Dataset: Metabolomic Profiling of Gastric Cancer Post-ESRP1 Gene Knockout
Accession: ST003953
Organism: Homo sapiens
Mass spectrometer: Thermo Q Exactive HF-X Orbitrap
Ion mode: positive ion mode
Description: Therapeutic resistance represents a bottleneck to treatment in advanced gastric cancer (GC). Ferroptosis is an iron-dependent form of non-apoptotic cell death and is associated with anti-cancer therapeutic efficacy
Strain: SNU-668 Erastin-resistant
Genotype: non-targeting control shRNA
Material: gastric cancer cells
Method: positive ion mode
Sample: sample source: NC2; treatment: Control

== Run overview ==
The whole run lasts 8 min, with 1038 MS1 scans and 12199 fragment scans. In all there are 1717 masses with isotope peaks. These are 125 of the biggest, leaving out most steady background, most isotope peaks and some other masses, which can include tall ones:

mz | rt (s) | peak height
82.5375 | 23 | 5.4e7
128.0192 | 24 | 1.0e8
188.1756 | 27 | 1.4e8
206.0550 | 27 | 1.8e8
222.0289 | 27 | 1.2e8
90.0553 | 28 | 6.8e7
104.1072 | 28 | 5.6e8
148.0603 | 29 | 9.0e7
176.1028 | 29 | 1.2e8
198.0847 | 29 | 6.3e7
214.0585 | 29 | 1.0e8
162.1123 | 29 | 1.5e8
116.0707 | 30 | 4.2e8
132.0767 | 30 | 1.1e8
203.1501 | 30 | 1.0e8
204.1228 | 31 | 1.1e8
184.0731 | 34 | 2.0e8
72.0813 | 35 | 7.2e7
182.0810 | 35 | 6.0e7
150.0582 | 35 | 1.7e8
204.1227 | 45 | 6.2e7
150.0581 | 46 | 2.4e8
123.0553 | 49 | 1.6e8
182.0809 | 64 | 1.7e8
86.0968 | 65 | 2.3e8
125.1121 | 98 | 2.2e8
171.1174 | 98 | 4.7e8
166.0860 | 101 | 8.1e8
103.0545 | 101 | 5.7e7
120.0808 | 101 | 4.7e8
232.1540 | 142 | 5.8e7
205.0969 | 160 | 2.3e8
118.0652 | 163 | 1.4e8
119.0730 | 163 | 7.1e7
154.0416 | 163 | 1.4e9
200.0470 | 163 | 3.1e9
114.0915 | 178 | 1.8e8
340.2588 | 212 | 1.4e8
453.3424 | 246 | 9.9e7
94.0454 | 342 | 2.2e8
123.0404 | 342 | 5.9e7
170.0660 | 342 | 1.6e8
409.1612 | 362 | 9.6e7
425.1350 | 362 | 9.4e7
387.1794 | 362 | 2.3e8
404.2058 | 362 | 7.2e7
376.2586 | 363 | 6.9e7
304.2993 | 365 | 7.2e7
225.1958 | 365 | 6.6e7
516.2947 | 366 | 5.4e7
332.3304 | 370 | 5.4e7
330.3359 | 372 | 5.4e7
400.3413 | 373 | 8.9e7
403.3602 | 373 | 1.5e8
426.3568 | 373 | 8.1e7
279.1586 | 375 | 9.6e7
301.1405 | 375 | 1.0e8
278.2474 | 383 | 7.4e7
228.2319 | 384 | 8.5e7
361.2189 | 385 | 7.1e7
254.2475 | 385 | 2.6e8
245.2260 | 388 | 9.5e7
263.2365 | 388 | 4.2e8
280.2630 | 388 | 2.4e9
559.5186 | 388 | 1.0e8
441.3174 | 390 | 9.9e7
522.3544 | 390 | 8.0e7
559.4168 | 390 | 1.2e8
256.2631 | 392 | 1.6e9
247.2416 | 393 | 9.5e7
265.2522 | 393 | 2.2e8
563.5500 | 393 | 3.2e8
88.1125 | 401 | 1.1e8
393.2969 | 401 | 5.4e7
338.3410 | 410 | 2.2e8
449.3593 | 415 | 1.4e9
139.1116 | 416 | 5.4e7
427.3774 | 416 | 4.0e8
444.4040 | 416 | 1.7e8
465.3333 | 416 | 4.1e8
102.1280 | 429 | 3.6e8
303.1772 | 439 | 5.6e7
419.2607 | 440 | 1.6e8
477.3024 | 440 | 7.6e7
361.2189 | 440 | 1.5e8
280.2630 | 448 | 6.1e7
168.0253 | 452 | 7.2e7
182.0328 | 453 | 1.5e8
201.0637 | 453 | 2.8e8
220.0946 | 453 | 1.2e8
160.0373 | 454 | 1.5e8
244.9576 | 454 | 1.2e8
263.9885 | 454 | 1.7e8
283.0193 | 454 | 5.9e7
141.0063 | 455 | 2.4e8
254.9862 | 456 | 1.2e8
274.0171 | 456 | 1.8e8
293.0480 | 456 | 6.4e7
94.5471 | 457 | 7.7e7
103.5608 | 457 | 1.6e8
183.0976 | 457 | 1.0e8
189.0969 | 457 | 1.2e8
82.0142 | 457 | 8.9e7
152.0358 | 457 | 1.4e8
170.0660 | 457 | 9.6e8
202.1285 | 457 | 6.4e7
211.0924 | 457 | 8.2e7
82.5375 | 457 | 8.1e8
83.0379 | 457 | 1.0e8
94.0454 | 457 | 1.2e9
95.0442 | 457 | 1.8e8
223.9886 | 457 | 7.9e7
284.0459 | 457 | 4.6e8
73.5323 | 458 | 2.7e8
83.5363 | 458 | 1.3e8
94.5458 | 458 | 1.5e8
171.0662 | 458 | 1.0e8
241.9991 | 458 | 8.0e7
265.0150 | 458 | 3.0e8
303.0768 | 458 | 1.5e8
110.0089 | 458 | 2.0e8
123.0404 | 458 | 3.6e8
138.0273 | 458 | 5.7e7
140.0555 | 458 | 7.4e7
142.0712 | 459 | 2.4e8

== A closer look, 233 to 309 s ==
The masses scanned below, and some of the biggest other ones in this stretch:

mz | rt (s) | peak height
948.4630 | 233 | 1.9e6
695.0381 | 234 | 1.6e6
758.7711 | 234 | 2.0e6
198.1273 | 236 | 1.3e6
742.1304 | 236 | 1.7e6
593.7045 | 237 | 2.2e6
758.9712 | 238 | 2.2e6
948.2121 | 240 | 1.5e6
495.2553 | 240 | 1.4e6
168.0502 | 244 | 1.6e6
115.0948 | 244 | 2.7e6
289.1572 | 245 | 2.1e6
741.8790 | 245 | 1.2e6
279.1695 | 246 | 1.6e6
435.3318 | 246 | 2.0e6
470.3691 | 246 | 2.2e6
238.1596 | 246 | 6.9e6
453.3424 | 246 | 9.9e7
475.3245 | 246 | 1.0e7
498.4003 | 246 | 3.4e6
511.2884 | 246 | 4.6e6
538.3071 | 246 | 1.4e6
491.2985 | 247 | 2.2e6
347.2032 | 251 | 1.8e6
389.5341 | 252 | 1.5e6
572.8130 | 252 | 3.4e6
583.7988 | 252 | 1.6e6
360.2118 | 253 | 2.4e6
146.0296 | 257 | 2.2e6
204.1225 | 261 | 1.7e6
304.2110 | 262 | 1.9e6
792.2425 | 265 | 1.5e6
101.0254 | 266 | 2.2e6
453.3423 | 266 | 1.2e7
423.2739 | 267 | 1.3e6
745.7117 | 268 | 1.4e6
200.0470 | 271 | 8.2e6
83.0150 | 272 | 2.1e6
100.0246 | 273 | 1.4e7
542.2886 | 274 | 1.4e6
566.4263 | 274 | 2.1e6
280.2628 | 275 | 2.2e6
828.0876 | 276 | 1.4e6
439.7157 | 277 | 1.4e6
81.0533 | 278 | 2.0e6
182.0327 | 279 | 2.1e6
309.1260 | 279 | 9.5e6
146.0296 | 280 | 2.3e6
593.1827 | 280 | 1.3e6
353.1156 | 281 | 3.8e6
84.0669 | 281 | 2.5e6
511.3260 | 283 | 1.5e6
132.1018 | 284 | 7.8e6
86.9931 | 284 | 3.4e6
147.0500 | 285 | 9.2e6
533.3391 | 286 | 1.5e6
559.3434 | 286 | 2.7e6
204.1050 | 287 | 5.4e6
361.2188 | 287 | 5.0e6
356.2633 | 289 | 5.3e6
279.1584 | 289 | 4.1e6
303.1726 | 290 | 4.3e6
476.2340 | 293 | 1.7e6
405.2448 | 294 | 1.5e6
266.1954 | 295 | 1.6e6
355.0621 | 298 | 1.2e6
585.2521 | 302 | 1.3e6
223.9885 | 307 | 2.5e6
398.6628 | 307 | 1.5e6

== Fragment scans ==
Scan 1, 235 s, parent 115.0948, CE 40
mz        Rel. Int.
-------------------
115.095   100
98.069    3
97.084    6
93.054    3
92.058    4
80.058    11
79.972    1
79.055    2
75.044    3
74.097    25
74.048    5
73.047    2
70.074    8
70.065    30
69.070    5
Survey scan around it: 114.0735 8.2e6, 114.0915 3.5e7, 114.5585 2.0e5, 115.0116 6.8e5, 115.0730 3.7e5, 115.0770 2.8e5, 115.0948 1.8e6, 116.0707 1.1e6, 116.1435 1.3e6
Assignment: Mass differences fit H2O to 97.084, H2O + NH3 to 80.058, CH3NO to 70.074.

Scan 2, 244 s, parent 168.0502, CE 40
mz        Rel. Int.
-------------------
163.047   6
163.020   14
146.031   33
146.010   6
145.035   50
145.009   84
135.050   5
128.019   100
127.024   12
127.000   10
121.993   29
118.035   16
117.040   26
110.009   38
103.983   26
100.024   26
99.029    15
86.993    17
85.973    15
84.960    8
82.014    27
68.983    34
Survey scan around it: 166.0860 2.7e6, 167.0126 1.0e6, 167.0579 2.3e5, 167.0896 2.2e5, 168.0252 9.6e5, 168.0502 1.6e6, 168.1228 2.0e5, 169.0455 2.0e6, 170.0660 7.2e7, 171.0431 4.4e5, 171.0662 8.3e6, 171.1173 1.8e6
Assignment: Likely magnesium adduct ion: MgC6H10NO3+.

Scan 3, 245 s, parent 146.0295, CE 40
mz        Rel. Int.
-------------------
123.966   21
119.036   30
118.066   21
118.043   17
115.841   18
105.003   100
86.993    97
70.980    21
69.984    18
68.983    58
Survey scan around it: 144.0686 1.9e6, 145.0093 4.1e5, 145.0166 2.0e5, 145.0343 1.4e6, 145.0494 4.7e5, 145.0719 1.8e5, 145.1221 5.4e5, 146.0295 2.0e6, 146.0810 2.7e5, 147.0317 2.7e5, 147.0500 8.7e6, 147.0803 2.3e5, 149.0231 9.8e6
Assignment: Likely magnesium adduct ion: MgC3H8NO4+.

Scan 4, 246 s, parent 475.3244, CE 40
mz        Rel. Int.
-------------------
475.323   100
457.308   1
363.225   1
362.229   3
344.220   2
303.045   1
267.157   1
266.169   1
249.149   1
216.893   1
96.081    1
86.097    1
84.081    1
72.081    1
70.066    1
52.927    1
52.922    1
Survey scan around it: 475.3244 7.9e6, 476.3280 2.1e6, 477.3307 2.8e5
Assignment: [M+Na]+ of C24H44N4O4, probably O=C1CCCCCNC(=O)CCCCCNC(=O)CCCCCNC(=O)CCCCCN1. Likely class: Lactams. Another ion of the same compound would help confirm this.
Annotated peaks:
475.323 = C24H44N4NaO4+ (precursor)
363.225 = C18H32N2NaO4+
362.229 = C19H33NNaO4+
344.220 = C19H31NNaO3+
267.157 = C13H24NaO4+
249.149 = C15H21O3+
96.081 = C6H10N+
86.097 = C5H12N+
84.081 = C5H10N+
72.081 = C4H10N+
70.066 = C4H8N+

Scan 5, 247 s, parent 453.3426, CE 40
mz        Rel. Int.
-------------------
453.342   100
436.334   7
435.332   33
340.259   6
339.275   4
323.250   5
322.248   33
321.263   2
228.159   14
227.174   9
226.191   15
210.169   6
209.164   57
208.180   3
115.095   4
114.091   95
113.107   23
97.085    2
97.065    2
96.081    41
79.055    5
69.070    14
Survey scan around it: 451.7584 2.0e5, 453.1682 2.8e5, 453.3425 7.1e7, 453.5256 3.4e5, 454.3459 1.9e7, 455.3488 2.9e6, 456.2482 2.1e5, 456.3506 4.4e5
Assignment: Appears at about the same time as scan 4, and together they fit one molecule, C24H44N4O4, as [M+Na]+ there and [M+H]+ here. The ion is then C24H45N4O4+.
Annotated peaks:
453.342 = C24H45N4O4+ (precursor)
340.259 = C18H34N3O3+
339.275 = C18H35N4O2+
322.248 = C18H32N3O2+
226.191 = C12H24N3O+
209.164 = C12H21N2O+
114.091 = C6H12NO+
113.107 = C6H13N2+
96.081 = C6H10N+
79.055 = C6H7+
69.070 = C5H9+

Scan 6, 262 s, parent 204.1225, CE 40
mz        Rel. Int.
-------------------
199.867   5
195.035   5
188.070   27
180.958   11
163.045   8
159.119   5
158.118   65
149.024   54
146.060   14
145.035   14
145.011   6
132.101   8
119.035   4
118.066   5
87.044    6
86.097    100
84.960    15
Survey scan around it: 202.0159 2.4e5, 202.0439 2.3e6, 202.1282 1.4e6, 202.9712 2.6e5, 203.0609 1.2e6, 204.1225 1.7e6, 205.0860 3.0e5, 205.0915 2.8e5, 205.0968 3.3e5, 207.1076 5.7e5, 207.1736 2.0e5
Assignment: Composition C9H18NO4+; not identified further.
Annotated peaks:
158.118 = C8H16NO2+ (loss of CH2O2)
132.101 = C6H14NO2+ (loss of C3H4O2)
119.035 = C4H7O4+ (loss of C5H11N)
87.044 = C4H7O2+
86.097 = C5H12N+

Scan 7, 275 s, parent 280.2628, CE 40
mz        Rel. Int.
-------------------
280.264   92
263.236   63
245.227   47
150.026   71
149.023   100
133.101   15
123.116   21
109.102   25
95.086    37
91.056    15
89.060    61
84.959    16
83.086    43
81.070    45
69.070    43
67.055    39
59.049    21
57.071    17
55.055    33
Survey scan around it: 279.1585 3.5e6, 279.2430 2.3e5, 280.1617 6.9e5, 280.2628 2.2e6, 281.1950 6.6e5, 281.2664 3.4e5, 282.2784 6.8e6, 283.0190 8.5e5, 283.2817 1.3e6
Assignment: Composition C18H34NO+; not identified further.
Annotated peaks:
280.264 = C18H34NO+ (precursor)
245.227 = C18H29+ (loss of H2O + NH3)
133.101 = C10H13+
123.116 = C9H15+
109.102 = C8H13+
95.086 = C7H11+
83.086 = C6H11+
81.070 = C6H9+
69.070 = C5H9+
67.055 = C5H7+
59.049 = C3H7O+
57.071 = C4H9+
55.055 = C4H7+

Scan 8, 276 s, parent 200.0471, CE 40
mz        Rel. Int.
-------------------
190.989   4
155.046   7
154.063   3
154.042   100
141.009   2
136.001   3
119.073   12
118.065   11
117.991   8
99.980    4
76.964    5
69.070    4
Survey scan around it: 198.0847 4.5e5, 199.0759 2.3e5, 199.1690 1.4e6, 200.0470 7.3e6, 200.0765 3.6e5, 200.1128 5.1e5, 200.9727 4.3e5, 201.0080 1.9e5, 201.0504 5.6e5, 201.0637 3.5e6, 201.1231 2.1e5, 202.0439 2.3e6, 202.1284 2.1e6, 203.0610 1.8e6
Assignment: Tentatively Fenclonine, NC(Cc1ccc(Cl)cc1)C(=O)O (C9H10ClNO2, [M+H]+).
Possible structures for C9H10ClNO2 [M+H]+ (probability):
Fenclonine, NC(Cc1ccc(Cl)cc1)C(=O)O (0.54)
2-Chloro-phenylalanine, NC(Cc1ccccc1Cl)C(=O)O (0.07)
3-chloro-phenylalanine, NC(Cc1cccc(Cl)c1)C(=O)O (0.05)
something else (0.34)
Annotated peaks:
154.042 = C8H9ClN+ (loss of CH2O2)
119.073 = C8H9N+•
118.065 = C8H8N+ (loss of CH3ClO2)

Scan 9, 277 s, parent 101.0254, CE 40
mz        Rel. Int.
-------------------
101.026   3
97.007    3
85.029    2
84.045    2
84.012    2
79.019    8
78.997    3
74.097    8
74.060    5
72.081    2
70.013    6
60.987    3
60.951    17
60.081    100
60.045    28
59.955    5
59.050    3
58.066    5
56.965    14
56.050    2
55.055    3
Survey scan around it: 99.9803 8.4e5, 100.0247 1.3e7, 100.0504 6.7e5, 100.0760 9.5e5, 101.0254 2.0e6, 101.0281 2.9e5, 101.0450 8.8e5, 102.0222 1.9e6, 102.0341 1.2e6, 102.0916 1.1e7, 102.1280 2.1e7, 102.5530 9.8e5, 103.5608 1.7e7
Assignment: Not annotated.

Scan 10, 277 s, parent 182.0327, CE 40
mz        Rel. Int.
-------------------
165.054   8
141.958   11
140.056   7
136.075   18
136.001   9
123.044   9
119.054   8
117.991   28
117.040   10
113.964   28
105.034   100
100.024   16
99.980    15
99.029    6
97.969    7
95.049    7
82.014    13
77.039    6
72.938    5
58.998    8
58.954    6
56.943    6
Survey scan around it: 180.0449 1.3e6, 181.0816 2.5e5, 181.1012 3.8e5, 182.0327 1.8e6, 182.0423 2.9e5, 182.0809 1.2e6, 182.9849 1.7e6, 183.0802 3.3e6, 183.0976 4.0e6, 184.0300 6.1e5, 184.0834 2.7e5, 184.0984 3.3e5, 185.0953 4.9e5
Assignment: Low-mass fragments fit 77.039 C6H5+.

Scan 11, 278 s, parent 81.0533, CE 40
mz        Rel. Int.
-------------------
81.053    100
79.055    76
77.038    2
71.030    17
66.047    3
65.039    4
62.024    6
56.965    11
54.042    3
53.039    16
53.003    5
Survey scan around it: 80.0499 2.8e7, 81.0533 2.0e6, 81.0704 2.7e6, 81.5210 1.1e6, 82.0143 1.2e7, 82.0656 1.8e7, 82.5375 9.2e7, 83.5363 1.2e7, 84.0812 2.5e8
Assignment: Not annotated. The spectrum may be mixed.

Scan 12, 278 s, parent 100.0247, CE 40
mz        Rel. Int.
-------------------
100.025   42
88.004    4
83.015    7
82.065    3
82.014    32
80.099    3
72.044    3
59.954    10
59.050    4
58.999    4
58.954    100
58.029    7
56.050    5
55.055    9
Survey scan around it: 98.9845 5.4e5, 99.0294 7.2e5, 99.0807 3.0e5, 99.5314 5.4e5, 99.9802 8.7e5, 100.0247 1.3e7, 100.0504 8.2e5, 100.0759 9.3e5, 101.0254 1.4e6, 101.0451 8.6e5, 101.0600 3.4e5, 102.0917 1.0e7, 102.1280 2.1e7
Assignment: Mass differences fit H2O to 82.014.

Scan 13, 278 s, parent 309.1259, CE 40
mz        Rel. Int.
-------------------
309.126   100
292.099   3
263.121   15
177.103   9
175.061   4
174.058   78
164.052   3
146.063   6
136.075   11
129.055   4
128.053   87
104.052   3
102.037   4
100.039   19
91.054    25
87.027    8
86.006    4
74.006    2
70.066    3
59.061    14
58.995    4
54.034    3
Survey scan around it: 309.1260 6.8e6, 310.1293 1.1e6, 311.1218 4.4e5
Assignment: Composition C15H21N2O3S+; not identified further.
Annotated peaks:
309.126 = C15H21N2O3S+ (precursor)
263.121 = C14H19N2OS+ (loss of CH2O2)
177.103 = C10H13N2O+
174.058 = C7H12NO2S+
146.063 = C6H12NOS+
136.075 = C8H10NO+
128.053 = C6H10NS+
102.037 = C4H8NS+
100.039 = C4H6NO2+
91.054 = C7H7+
87.027 = C4H7S+
86.006 = C3H4NS+
59.061 = C2H7N2+
58.995 = C2H3S+

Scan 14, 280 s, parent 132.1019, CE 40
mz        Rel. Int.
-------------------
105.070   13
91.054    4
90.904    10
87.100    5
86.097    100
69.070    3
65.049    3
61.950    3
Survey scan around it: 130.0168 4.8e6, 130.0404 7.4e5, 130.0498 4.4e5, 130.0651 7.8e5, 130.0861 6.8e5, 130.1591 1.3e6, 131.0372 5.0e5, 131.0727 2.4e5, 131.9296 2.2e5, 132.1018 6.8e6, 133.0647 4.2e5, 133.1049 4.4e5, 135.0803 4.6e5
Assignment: C6H14NO2+; most likely C6H13NO2 as [M+H]+. No structure assigned. A better scan would help confirm this.
Possible structures for C6H13NO2 [M+H]+ (probability):
Leucine, CC(C)CC(N)C(=O)O (0.27)
Norleucine, CCCCC(N)C(=O)O (0.09)
something else (0.64)
Annotated peaks:
86.097 = C5H12N+ (loss of CH2O2)

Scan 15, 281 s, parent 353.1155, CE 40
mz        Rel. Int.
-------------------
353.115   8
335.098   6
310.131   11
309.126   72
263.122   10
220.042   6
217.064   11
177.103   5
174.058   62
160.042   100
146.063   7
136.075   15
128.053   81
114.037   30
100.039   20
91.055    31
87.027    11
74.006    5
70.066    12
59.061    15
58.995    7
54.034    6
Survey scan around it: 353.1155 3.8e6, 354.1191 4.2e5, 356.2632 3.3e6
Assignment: Tentatively Benzylpenicilloic acid, CC1(C)SC(C(NC(=O)Cc2ccccc2)C(=O)O)NC1C(=O)O (C16H20N2O5S, [M+H]+).
Possible structures for C16H20N2O5S [M+H]+ (probability):
Benzylpenicilloic acid, CC1(C)SC(C(NC(=O)Cc2ccccc2)C(=O)O)NC1C(=O)O (0.70)
CC1(C)C(C(=O)O)N2C(=O)C(NC(=O)Cc3ccccc3)C2[SH]1O (0.07)
something else (0.23)
Annotated peaks:
353.115 = C16H21N2O5S+ (precursor)
263.122 = C14H19N2OS+ (loss of C2H2O4)
220.042 = C11H10NO2S+
217.064 = C8H13N2O3S+
177.103 = C10H13N2O+
174.058 = C7H12NO2S+
160.042 = C6H10NO2S+
146.063 = C6H12NOS+
136.075 = C8H10NO+
128.053 = C6H10NS+
114.037 = C5H8NS+
100.039 = C4H6NO2+
91.055 = C7H7+
87.027 = C4H7S+
74.006 = C2H4NS+
70.066 = C4H8N+
59.061 = C2H7N2+
58.995 = C2H3S+
54.034 = C3H4N+

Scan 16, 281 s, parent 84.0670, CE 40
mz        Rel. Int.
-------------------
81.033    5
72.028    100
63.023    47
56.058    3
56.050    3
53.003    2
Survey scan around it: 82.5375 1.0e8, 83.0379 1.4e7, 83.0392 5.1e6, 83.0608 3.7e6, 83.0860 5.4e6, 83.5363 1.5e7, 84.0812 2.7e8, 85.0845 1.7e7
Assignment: Not annotated. The spectrum may be mixed.

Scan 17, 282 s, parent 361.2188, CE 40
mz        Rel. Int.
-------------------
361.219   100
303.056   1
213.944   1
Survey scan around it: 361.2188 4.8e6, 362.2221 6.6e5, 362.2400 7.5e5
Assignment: Composition C16H34NaO7+; not identified further. Another ion of the same compound would help confirm this.

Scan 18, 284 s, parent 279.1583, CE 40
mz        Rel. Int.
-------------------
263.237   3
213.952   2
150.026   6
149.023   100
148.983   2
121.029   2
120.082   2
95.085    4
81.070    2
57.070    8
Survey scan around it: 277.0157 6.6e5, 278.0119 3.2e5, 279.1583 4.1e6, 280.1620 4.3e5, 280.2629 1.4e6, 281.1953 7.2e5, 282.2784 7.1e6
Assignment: Tentative composition C16H23O4+. This spectrum alone may not be enough to confirm it.
Possible structures for C16H22O4 [M+H]+ (probability):
Dibutyl phthalate, CCCCOC(=O)c1ccccc1C(=O)OCCCC (0.50)
Diisobutyl phthalate, CC(C)COC(=O)c1ccccc1C(=O)OCC(C)C (0.04)
something else (0.46)
Annotated peaks:
149.023 = C8H5O3+
57.070 = C4H9+

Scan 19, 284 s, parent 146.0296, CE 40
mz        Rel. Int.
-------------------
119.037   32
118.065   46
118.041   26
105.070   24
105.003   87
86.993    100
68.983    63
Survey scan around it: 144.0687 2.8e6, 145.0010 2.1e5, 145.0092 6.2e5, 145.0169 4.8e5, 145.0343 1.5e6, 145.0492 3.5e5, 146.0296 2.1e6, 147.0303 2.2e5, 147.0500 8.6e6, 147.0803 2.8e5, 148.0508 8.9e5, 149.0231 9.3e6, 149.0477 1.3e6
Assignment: No confident match or formula.

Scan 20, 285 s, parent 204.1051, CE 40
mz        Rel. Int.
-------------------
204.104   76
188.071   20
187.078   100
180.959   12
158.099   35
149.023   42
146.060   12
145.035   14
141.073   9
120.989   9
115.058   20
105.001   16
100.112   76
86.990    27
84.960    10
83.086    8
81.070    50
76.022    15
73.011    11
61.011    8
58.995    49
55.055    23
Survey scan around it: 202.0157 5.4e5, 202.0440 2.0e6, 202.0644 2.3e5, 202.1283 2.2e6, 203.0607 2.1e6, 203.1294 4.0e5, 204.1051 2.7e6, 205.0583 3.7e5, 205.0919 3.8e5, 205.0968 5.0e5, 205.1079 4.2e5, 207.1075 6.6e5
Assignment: [M+H]+ of C9H17NO2S; a weak lead is 2-pentyl-1,3-thiazolidine-4-carboxylic acid, CCCCCC1NC(C(=O)O)CS1 or something close to it.
Possible structures for C9H17NO2S [M+H]+ (probability):
2-pentyl-1,3-thiazolidine-4-carboxylic acid, CCCCCC1NC(C(=O)O)CS1 (0.41)
2-pentan-2-yl-1,3-thiazolidine-4-carboxylic acid, CCCC(C)C1NC(C(=O)O)CS1 (0.07)
something else (0.52)
Annotated peaks:
204.104 = C9H18NO2S+ (precursor)
187.078 = C9H15O2S+ (loss of NH3)
158.099 = C8H16NS+ (loss of CH2O2)
141.073 = C8H13S+ (loss of CH5NO2)
115.058 = C6H11S+ (loss of C3H7NO2)
105.001 = C3H5O2S+ (loss of C6H13N)
100.112 = C6H14N+
86.990 = C3H3OS+
83.086 = C6H11+
81.070 = C6H9+
76.022 = C2H6NS+
73.011 = C3H5S+
61.011 = C2H5S+
58.995 = C2H3S+
55.055 = C4H7+

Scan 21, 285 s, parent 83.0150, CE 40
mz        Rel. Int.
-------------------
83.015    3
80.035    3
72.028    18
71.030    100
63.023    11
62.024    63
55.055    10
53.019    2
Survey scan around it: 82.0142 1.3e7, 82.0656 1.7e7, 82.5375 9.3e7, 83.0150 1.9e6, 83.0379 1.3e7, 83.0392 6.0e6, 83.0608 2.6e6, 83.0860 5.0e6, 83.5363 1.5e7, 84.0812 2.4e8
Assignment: No annotation. The spectrum may be mixed.

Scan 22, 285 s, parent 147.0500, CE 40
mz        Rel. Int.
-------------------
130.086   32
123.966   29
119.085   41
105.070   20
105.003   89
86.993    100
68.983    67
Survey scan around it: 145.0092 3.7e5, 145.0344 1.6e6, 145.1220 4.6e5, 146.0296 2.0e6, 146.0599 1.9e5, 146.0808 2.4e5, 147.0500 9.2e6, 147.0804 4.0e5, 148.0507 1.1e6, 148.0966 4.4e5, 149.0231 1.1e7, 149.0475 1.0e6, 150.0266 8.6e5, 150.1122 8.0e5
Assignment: Likely magnesium adduct ion: MgC4H11O4+.

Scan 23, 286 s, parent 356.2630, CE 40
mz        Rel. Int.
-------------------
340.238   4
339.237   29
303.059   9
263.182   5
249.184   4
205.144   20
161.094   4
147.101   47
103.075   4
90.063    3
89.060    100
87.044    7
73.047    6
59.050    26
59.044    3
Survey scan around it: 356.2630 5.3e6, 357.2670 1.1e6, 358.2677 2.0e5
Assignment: C16H38NO7+; most likely C16H34O7 as [M+NH4]+. No structure assigned.
Possible structures for C16H34O7 [M+NH4]+ (probability):
CC(O)COC(C)COC(C)COC(C)COCCOCCO (0.11)
CC(CO)OCC(C)OCC(C)OCC(C)OCCOCCO (in silico) (0.04)
something else (0.85)
Annotated peaks:
339.237 = C16H35O7+ (loss of NH3)
147.101 = C7H15O3+
103.075 = C5H11O2+
89.060 = C4H9O2+
87.044 = C4H7O2+
59.050 = C3H7O+

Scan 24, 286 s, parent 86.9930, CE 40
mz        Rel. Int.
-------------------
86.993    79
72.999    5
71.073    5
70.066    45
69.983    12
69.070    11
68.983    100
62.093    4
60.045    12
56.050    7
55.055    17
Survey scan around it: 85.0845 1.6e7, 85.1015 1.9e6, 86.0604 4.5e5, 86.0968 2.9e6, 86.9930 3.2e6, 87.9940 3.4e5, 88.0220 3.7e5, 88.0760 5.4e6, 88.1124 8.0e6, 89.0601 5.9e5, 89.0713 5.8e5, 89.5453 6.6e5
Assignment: Mass differences fit H2O to 68.983.

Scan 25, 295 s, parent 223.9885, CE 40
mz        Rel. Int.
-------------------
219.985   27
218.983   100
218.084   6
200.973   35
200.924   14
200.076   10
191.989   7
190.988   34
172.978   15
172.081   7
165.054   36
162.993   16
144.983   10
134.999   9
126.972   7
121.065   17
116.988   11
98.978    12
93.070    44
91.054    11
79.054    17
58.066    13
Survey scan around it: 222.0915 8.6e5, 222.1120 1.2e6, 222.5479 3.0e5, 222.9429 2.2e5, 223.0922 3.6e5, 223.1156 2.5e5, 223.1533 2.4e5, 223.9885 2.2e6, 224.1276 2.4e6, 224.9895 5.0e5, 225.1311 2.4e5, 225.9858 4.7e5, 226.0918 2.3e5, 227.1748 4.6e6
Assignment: No confident match or formula. The spectrum may be mixed.

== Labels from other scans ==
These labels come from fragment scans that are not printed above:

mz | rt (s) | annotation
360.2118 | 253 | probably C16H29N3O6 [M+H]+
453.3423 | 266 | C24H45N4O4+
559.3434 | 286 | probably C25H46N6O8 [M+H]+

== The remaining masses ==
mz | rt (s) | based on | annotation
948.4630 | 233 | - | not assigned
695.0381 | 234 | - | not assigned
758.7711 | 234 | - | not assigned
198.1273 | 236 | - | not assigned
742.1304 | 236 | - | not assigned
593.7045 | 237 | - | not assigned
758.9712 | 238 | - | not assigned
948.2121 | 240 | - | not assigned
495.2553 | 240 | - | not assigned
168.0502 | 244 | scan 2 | probably a magnesium adduct ion
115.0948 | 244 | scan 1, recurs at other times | not assigned (perhaps background, or a peak's tail)
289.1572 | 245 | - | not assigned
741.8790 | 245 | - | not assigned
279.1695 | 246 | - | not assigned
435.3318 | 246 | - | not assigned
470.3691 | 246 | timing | probably [M+NH4]+ of the molecule that gives 475.3245 (likely O=C1CCCCCNC(=O)CCCCCNC(=O)CCCCCNC(=O)CCCCCN1), usually a lab contaminant
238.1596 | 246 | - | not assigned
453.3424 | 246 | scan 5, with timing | probably [M+H]+ of the molecule that gives 475.3245 (likely O=C1CCCCCNC(=O)CCCCCNC(=O)CCCCCNC(=O)CCCCCN1), usually a lab contaminant
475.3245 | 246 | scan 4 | likely O=C1CCCCCNC(=O)CCCCCNC(=O)CCCCCNC(=O)CCCCCN1, C24H44N4O4 [M+Na]+, usually a lab contaminant
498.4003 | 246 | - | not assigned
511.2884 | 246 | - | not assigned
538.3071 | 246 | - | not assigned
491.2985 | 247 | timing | probably [M+K]+ of the molecule that gives 475.3245 (likely O=C1CCCCCNC(=O)CCCCCNC(=O)CCCCCNC(=O)CCCCCN1), usually a lab contaminant
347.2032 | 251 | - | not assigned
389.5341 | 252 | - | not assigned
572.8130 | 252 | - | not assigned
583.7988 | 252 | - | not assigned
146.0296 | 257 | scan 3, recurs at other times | probably a magnesium adduct ion (perhaps background, or a peak's tail)
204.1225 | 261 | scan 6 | C9H18NO4+
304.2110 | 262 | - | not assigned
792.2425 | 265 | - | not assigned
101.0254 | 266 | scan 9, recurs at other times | not assigned (perhaps background, or a peak's tail)
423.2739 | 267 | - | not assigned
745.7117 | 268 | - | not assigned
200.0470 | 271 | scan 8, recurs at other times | tentatively Fenclonine, C9H10ClNO2 [M+H]+, often an added standard (perhaps background, or a peak's tail)
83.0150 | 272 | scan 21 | not assigned
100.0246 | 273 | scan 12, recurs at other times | not assigned (perhaps background, or a peak's tail)
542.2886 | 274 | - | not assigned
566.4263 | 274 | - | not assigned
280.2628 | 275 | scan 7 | C18H34NO+
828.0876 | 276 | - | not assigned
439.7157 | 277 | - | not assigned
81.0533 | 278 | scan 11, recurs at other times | not assigned (perhaps background, or a peak's tail)
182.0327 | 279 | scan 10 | not assigned
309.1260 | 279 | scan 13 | C15H21N2O3S+
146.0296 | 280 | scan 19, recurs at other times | not assigned (perhaps background, or a peak's tail)
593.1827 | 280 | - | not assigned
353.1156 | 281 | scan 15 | tentatively Benzylpenicilloic acid, C16H20N2O5S [M+H]+
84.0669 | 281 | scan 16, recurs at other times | not assigned (perhaps background, or a peak's tail)
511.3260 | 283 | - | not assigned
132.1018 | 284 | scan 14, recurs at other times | probably C6H13NO2 [M+H]+ (perhaps background, or a peak's tail)
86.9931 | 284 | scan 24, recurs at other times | not assigned (perhaps background, or a peak's tail)
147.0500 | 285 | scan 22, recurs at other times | probably a magnesium adduct ion (perhaps background, or a peak's tail)
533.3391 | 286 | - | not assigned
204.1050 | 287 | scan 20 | tentatively 2-pentyl-1,3-thiazolidine-4-carboxylic acid or an isomer, C9H17NO2S [M+H]+
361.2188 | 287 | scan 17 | probably C16H34NaO7+
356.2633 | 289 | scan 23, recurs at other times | probably C16H34O7 [M+NH4]+ (perhaps background, or a peak's tail)
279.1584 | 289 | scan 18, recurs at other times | tentatively C16H23O4+ (perhaps background, or a peak's tail)
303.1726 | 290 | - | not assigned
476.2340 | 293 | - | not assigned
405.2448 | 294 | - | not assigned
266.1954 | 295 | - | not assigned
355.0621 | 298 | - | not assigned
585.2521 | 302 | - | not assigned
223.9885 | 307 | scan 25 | not assigned
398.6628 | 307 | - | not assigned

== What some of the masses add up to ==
- At 246 s, 4 masses probably come from one molecule, likely O=C1CCCCCNC(=O)CCCCCNC(=O)CCCCCNC(=O)CCCCCN1 (C24H44N4O4), usually a lab contaminant: 475.3245 [M+Na]+, 453.3424 [M+H]+, 470.3691 [M+NH4]+ and 491.2985 [M+K]+.